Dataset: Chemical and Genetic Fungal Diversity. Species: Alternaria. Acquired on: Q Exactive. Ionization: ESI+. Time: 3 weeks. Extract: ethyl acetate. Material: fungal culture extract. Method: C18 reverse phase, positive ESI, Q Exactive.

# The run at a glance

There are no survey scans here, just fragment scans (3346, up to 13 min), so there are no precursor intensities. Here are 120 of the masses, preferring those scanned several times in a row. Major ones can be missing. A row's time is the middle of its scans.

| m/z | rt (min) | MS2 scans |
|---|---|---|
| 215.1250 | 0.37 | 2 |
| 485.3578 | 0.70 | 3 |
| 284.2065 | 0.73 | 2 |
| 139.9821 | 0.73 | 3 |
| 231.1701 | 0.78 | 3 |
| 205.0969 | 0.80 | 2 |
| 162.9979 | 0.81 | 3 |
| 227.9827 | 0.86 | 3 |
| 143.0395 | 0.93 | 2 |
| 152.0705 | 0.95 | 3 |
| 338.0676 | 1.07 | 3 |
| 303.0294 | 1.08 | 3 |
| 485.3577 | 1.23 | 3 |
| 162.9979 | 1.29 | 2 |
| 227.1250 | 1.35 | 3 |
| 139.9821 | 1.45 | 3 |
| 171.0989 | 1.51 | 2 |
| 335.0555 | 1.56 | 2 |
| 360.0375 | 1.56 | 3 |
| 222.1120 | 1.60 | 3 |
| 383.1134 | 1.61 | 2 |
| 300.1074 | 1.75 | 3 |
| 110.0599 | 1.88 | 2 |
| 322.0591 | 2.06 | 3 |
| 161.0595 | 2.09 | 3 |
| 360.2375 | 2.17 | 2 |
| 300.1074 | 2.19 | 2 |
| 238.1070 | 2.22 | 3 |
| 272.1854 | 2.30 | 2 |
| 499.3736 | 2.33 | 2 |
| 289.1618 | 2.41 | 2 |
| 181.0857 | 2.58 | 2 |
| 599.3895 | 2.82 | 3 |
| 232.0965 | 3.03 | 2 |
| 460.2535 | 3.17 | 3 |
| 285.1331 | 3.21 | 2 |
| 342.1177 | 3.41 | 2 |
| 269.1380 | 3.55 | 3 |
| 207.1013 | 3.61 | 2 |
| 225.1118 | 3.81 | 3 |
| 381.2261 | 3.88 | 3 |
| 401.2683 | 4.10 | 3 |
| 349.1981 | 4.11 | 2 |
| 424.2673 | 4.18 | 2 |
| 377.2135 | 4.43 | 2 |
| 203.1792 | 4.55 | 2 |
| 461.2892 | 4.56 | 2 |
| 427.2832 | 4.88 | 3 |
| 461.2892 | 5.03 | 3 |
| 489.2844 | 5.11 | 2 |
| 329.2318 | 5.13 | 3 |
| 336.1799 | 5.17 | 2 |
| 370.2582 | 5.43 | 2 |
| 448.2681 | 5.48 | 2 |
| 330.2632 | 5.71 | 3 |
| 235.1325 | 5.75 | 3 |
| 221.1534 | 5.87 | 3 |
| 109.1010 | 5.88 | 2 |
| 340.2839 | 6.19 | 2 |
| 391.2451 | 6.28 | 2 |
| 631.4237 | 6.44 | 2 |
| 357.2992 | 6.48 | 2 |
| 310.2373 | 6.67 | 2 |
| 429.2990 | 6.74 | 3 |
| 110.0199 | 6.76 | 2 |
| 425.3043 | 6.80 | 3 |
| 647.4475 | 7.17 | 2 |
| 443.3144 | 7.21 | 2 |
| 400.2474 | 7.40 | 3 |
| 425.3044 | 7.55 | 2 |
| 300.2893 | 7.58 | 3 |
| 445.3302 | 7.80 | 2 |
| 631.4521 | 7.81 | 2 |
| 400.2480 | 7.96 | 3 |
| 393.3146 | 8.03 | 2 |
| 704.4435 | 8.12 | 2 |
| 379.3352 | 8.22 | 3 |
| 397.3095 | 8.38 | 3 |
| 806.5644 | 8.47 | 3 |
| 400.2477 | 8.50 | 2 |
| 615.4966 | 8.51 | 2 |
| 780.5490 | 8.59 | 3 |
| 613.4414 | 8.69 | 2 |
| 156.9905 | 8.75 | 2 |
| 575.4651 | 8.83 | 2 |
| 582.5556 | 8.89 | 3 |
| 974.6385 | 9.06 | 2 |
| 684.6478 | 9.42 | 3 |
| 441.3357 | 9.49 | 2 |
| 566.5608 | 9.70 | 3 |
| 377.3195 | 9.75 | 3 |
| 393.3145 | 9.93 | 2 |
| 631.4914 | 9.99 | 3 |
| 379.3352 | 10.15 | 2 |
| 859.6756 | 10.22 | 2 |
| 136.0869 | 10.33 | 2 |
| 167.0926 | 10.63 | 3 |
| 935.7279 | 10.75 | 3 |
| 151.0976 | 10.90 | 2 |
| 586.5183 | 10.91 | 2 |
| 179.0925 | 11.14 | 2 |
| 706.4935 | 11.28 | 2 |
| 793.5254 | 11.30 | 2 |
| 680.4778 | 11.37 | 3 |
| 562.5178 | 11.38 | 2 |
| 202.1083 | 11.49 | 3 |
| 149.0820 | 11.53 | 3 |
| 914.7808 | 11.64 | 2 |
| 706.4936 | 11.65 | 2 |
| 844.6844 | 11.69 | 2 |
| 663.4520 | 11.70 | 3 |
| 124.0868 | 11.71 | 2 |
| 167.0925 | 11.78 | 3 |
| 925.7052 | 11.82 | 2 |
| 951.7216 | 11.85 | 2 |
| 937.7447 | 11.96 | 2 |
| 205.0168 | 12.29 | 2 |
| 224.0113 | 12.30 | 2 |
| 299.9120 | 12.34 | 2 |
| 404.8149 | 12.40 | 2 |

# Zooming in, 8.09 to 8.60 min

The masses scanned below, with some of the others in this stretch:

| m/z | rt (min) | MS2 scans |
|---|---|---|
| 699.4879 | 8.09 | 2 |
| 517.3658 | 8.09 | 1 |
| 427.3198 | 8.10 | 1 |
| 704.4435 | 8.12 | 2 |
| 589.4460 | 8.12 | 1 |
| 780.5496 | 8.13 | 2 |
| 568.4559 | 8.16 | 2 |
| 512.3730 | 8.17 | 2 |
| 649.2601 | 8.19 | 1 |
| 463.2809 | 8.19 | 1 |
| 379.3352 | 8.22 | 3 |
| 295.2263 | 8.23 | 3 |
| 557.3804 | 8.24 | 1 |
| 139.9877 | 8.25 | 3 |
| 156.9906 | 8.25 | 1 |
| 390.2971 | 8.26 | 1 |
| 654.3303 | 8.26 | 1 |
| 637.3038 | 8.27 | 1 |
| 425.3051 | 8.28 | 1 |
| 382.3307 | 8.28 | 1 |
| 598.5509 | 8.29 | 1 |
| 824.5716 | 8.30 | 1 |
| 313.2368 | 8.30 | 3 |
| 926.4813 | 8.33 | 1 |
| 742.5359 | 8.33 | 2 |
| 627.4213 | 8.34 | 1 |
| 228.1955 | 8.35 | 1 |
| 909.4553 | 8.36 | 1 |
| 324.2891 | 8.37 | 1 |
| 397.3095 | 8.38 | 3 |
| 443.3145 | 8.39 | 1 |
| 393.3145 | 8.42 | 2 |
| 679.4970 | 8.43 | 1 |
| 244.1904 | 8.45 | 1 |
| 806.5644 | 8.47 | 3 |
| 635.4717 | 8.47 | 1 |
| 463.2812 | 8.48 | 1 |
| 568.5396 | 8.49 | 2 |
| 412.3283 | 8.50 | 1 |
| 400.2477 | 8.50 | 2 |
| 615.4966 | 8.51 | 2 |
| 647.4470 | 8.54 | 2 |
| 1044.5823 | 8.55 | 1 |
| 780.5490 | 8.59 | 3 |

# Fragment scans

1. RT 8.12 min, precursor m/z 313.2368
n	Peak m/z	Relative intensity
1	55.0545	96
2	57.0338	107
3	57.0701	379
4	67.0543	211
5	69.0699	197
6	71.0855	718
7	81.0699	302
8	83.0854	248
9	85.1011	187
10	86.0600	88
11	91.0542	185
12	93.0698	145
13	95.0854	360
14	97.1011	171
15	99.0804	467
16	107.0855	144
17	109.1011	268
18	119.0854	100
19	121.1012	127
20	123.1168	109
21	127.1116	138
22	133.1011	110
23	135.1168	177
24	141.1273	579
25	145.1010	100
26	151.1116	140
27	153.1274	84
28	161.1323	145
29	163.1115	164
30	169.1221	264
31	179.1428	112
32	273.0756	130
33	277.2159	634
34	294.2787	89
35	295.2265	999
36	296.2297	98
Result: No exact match. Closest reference: FA 18:1;O2 ([M+H-H2O]+ 297.2424), shifted by +15.9949 (+O). That gives C18H33O4+. Suggests an extra oxygen (hydroxylated or oxidized form). The scaffold is a hypothesis.

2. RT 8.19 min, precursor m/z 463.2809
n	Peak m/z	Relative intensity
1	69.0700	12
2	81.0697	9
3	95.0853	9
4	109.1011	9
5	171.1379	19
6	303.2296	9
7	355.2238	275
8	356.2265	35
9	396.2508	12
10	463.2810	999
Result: Assigned ions: 355.2238 C21H32NaO3+, 171.1379 C10H19O2+, 69.0700 C5H9+. C28H40NaO4+; most likely C28H40O4 as [M+Na]+. No structure assigned.
Ranked candidates for C28H40O4 [M+Na]+: Jiangxienone, CC(C)C(C)C=CC(C)C1CCC2C(=CC(=O)OC3(C)CCC=CC3=O)C(=O)CCC21C 0.48; something else 0.52

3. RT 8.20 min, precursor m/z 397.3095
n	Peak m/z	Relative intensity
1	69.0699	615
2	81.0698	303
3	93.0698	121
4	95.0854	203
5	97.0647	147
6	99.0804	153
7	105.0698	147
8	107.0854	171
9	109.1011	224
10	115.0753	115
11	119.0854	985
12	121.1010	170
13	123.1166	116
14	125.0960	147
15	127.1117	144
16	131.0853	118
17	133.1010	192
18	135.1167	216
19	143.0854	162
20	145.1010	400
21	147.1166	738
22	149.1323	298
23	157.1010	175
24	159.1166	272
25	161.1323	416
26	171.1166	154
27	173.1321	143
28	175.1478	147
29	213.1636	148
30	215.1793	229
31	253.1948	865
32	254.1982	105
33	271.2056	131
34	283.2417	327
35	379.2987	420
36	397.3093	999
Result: The ion is C27H41O2+.

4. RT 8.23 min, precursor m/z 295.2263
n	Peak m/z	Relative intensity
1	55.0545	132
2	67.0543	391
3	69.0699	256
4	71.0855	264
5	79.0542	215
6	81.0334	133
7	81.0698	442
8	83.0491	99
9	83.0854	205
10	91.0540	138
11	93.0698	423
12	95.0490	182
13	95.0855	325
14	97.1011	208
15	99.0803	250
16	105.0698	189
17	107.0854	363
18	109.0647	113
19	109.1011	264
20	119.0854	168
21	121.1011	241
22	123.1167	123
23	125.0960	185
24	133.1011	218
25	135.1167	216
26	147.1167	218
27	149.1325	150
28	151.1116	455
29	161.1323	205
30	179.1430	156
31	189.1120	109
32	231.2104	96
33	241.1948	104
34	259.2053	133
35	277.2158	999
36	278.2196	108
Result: Losses from the precursor: H2O to 277.2158, 2 H2O to 259.2053, 3 H2O to 241.1948. A weak lead: FA 18:3;O, C18H30O3, [M+H]+.

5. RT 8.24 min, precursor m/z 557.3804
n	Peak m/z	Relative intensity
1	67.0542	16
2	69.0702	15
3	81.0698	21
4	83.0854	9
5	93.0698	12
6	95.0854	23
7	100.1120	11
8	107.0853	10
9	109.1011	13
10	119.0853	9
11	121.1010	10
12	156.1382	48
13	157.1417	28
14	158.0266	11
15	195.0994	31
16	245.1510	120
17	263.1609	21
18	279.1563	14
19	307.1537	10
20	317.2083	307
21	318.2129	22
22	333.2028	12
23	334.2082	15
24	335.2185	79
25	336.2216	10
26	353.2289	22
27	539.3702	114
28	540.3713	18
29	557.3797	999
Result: Losses from the precursor: H2O to 539.3702. Ion formula probably C32H54NaO6+.

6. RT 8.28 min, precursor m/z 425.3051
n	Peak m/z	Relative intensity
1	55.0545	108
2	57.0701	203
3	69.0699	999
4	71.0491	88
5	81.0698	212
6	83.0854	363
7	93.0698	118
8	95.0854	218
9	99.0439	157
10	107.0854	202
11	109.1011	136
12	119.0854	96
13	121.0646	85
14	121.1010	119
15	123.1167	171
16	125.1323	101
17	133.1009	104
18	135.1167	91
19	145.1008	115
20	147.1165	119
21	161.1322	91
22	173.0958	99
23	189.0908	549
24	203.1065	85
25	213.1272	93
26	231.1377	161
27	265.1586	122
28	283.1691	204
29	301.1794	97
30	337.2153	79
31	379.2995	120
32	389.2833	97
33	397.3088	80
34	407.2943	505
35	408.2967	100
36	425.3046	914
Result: Assigned ions: 407.2943 C28H39O2+, 189.0908 C12H13O2+, 69.0699 C5H9+. The ion is C28H41O3+.

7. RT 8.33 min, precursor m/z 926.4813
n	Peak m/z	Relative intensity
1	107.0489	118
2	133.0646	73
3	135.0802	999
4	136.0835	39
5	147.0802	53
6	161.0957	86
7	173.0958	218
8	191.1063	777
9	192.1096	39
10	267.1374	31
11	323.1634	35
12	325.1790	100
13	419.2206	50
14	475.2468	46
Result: [M+NH4]+ of C57H64O10; best candidate, uncertain: CC(C)(c1ccc(OCC(O)COc2ccc(C(C)(C)c3ccc(OCC4CO4)cc3)cc2)cc1)c1ccc(OCC(O)COc2ccc(C(C)(C)c3ccc(OCC4CO4)cc3)cc2)cc1. Likely class: Benzene and substituted derivatives.
Ranked candidates for C57H64O10 [M+NH4]+: CC(C)(c1ccc(OCC(O)COc2ccc(C(C)(C)c3ccc(OCC4CO4)cc3)cc2)cc1)c1ccc(OCC(O)COc2ccc(C(C)(C)c3ccc(OCC4CO4)cc3)cc2)cc1 0.65; something else 0.35

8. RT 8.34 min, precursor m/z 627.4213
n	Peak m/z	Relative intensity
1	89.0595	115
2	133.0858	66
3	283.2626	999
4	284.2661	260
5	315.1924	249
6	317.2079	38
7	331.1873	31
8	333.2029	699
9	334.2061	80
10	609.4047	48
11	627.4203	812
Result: Low-mass fragments fit 133.0858 C6H13O3+, 89.0595 C4H9O2+.

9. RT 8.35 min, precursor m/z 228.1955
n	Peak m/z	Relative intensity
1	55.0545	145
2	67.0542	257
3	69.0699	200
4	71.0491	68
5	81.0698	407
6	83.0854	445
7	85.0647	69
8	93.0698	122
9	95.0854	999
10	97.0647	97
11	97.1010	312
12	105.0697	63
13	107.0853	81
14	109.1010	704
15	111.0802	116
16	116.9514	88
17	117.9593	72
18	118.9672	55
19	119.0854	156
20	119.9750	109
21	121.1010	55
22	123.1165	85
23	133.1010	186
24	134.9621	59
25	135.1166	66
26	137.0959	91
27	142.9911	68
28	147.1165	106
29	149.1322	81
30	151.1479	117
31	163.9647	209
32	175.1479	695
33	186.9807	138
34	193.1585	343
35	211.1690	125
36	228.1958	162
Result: Assigned ions: 175.1479 C13H19+, 109.1010 C8H13+, 95.0854 C7H11+. The ion is C13H26NO2+. Likely class: Fatty Acyls.

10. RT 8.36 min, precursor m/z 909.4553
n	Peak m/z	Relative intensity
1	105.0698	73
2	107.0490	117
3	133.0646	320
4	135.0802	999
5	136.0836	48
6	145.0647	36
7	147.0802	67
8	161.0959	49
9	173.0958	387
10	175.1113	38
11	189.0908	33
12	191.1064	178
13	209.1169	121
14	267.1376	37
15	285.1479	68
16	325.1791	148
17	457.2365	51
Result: Comes out with scan 7, and the two masses fit one molecule, C57H64O10, as [M+NH4]+ there and [M+H]+ here. [M+H]+ of C57H64O10; best candidate, uncertain: CC(C)(c1ccc(OCC(O)COc2ccc(C(C)(C)c3ccc(OCC4CO4)cc3)cc2)cc1)c1ccc(OCC(O)COc2ccc(C(C)(C)c3ccc(OCC4CO4)cc3)cc2)cc1.
Ranked candidates for C57H64O10 [M+H]+: CC(C)(c1ccc(OCC(O)COc2ccc(C(C)(C)c3ccc(OCC4CO4)cc3)cc2)cc1)c1ccc(OCC(O)COc2ccc(C(C)(C)c3ccc(OCC4CO4)cc3)cc2)cc1 0.56; something else 0.44

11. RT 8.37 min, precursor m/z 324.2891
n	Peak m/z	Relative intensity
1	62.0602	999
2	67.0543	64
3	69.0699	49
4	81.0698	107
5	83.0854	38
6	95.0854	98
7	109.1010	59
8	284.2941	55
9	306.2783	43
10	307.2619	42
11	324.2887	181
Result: Fragment formulas: 109.1010 C8H13+, 95.0854 C7H11+, 81.0698 C6H9+, 69.0699 C5H9+, 67.0543 C5H7+, 62.0602 C2H8NO+. [M+H]+ of NAE 18:2, C20H37NO2.

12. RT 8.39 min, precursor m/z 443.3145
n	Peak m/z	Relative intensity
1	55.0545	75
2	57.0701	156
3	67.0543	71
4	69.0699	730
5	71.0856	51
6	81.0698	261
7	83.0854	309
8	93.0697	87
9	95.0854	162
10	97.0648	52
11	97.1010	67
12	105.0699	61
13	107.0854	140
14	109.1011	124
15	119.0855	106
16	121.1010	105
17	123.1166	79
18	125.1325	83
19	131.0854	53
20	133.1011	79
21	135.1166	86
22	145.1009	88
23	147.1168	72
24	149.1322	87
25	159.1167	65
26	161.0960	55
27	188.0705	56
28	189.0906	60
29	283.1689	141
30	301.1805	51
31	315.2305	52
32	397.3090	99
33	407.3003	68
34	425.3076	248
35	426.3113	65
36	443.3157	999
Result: Assigned product ions: 283.1689 C19H23O2+, 95.0854 C7H11+, 83.0854 C6H11+, 81.0698 C6H9+, 69.0699 C5H9+, 57.0701 C4H9+. Level 3: related to the [M+H]+ ion of Ergosterol peroxide, CC(C)C(C)C=CC(C)C1CCC2C1(C)CCC1C23C=CC2(CC(O)CCC12C)OO3, with +O -H2 (+13.9793 Da). Formula C28H42O4, [M+H]+. Probably CH2 oxidized to a carbonyl; the site is not known. Treat the relationship as a lead only.

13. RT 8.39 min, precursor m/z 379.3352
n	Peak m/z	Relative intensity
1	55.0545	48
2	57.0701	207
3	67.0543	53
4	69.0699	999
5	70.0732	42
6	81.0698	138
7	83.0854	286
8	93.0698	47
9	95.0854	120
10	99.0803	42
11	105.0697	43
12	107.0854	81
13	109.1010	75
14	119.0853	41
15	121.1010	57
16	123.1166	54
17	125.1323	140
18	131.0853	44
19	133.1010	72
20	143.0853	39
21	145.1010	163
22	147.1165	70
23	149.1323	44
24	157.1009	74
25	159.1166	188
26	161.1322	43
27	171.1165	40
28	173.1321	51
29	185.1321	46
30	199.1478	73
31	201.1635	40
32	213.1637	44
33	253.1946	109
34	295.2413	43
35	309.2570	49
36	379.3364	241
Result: The ion is C28H43+. Likely class: Steroids and steroid derivatives.
Ranked candidates: Ergosterol, CC(C)C(C)C=CC(C)C1CCC2C3=CC=C4CC(O)CCC4(C)C3CCC21C as [M+H-H2O]+ 0.26; CC(C)C(C)C=CC(C)C1CCC2C3C(O)C=C4CC(O)CCC4(C)C3CCC12C as [M+H-2H2O]+ 0.08; CC1=C(C=CC2=CCCC3(C)C2CCC3C(C)C=CC(C)C(C)C)CC(O)CC1 as [M+H-H2O]+ 0.04; ergosta-7,22-diene-3beta,6beta-diol, CC(C)C(C)C=CC(C)C1CCC2C3=CC(O)C4CC(O)CCC4(C)C3CCC21C as [M+H-2H2O]+ 0.03; something else 0.59

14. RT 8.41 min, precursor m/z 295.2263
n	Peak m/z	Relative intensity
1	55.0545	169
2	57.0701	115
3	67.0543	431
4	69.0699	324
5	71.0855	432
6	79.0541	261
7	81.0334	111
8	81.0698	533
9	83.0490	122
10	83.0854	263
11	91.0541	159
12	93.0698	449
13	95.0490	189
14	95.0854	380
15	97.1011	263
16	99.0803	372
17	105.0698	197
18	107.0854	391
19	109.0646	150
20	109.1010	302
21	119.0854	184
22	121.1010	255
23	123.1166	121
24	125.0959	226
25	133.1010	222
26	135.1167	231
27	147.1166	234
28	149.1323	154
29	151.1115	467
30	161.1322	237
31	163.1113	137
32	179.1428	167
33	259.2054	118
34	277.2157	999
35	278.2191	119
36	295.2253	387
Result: Losses from the precursor: H2O to 277.2157, 2 H2O to 259.2054. Peaks explained: 277.2157 C18H29O2+, 151.1115 C10H15O+, 81.0698 C6H9+. A weak lead: FA 18:3;O, C18H30O3, [M+H]+.

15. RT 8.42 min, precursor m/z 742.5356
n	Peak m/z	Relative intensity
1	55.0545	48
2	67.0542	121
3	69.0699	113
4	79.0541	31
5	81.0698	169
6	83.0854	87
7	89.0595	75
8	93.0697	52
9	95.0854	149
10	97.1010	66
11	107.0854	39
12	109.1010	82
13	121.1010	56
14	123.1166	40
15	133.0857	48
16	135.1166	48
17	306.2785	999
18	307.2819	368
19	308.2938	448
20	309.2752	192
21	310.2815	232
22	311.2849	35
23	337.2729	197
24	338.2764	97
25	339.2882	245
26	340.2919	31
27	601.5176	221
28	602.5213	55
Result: Losses from the precursor: C2H8NO4P to 601.5176. [M+H]+ of C41H76NO8P; a weak lead is LNAPE 18:1/N-18:2, CCCCCC=CCC=CCCCCCCCC(=O)NCCOP(=O)(O)OCC(O)COC(=O)CCCCCCCC=CCCCCCCCC or something close to it. Likely class: Glycerophospholipids.

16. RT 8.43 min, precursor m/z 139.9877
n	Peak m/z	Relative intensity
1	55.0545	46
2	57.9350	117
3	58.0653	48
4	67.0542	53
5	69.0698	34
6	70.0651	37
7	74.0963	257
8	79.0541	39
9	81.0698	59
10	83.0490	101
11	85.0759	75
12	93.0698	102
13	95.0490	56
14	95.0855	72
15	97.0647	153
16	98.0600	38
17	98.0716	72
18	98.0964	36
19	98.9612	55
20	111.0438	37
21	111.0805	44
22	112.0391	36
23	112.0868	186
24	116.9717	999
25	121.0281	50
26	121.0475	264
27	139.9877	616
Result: No annotation.

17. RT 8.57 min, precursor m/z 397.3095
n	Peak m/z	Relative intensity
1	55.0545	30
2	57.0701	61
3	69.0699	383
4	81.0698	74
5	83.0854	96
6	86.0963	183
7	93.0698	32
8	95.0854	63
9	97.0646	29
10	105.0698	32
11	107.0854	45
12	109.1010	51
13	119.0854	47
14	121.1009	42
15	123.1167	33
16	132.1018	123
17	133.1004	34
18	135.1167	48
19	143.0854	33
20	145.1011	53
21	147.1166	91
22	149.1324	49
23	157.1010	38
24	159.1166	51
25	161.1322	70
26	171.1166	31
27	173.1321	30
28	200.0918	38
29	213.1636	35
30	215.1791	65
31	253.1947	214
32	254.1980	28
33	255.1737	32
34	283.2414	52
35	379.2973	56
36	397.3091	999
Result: Low-mass fragments fit 147.1166 C11H15+, 132.1018 C6H14NO2+, 86.0963 C5H12N+, 83.0854 C6H11+, 69.0699 C5H9+. Commonly read as 86.0963 (leucine or isoleucine immonium), though other structures fit.

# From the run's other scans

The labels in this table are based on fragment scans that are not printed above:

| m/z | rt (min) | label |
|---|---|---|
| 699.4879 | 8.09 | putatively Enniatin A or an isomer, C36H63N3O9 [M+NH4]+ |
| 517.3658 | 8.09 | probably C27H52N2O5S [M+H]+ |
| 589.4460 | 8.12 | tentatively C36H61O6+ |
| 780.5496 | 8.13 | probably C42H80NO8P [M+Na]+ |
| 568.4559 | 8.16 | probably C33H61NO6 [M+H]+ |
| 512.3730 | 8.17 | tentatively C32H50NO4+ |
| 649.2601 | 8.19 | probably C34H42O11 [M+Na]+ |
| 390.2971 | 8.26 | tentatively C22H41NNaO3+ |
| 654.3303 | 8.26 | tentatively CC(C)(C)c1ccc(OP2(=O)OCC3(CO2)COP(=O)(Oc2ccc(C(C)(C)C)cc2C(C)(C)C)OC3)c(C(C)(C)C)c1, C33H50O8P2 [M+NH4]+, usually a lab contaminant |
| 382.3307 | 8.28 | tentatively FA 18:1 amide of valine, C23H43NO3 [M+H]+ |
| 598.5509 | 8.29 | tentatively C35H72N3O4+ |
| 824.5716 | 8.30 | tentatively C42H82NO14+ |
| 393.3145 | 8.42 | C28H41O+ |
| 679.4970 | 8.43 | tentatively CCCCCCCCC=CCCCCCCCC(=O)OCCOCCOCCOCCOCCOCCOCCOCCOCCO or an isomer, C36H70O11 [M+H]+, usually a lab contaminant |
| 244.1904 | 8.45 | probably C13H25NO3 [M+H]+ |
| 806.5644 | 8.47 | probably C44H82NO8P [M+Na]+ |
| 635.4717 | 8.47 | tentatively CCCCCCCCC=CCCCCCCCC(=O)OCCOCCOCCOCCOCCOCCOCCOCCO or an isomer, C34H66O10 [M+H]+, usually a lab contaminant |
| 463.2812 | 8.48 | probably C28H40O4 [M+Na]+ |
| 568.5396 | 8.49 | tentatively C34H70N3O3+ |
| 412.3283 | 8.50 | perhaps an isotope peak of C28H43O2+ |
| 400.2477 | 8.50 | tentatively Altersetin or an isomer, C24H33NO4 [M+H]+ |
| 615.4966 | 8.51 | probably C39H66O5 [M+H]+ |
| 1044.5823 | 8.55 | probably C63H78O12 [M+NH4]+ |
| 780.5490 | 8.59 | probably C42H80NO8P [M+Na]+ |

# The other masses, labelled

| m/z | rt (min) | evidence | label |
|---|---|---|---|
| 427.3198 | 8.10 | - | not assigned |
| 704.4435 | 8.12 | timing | probably [M+Na]+ of the molecule that gives 699.4879 (putatively Enniatin A or an isomer) |
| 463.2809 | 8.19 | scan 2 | probably C28H40O4 [M+Na]+ |
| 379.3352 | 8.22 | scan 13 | C28H43+ |
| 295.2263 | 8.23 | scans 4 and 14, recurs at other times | tentatively FA 18:3;O, C18H30O3 [M+H]+ (perhaps background, or a peak's tail) |
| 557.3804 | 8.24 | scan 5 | tentatively C32H54NaO6+ |
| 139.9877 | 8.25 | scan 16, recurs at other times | not assigned (perhaps background, or a peak's tail) |
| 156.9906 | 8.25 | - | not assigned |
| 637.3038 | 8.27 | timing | probably [M+H]+ of the molecule that gives 654.3303 (C33H50O8P2), usually a lab contaminant |
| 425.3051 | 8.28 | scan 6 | C28H41O3+ |
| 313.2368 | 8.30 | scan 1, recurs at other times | C18H33O4+ (perhaps background, or a peak's tail) |
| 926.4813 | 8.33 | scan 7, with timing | probably [M+NH4]+ of the molecule that gives 909.4553 (C57H64O10), usually a lab contaminant |
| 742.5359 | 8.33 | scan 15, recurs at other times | tentatively LNAPE 18:1/N-18:2 or an isomer, C41H76NO8P [M+H]+ (perhaps background, or a peak's tail) |
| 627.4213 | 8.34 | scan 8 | not assigned |
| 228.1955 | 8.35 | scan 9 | C13H26NO2+ |
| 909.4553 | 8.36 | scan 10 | tentatively CC(C)(c1ccc(OCC(O)COc2ccc(C(C)(C)c3ccc(OCC4CO4)cc3)cc2)cc1)c1ccc(OCC(O)COc2ccc(C(C)(C)c3ccc(OCC4CO4)cc3)cc2)cc1, C57H64O10 [M+H]+, usually a lab contaminant |
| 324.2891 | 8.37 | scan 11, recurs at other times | NAE 18:2, C20H37NO2 [M+H]+ (perhaps background, or a peak's tail) |
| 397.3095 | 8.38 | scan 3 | C27H41O2+ |
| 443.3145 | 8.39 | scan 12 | probably C28H42O4 [M+H]+ |
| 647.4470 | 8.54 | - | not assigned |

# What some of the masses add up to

- At 8.09 min, 2 masses probably come from one molecule, putatively Enniatin A or an isomer (C36H63N3O9): 699.4879 [M+NH4]+ and 704.4435 [M+Na]+.
- At 8.26 min, 2 masses probably come from one molecule, tentatively CC(C)(C)c1ccc(OP2(=O)OCC3(CO2)COP(=O)(Oc2ccc(C(C)(C)C)cc2C(C)(C)C)OC3)c(C(C)(C)C)c1 (C33H50O8P2), usually a lab contaminant: 654.3303 [M+NH4]+ and 637.3038 [M+H]+.
- At 8.36 min, 2 masses probably come from one molecule, tentatively CC(C)(c1ccc(OCC(O)COc2ccc(C(C)(C)c3ccc(OCC4CO4)cc3)cc2)cc1)c1ccc(OCC(O)COc2ccc(C(C)(C)c3ccc(OCC4CO4)cc3)cc2)cc1 (C57H64O10), usually a lab contaminant: 909.4553 [M+H]+ and 926.4813 [M+NH4]+.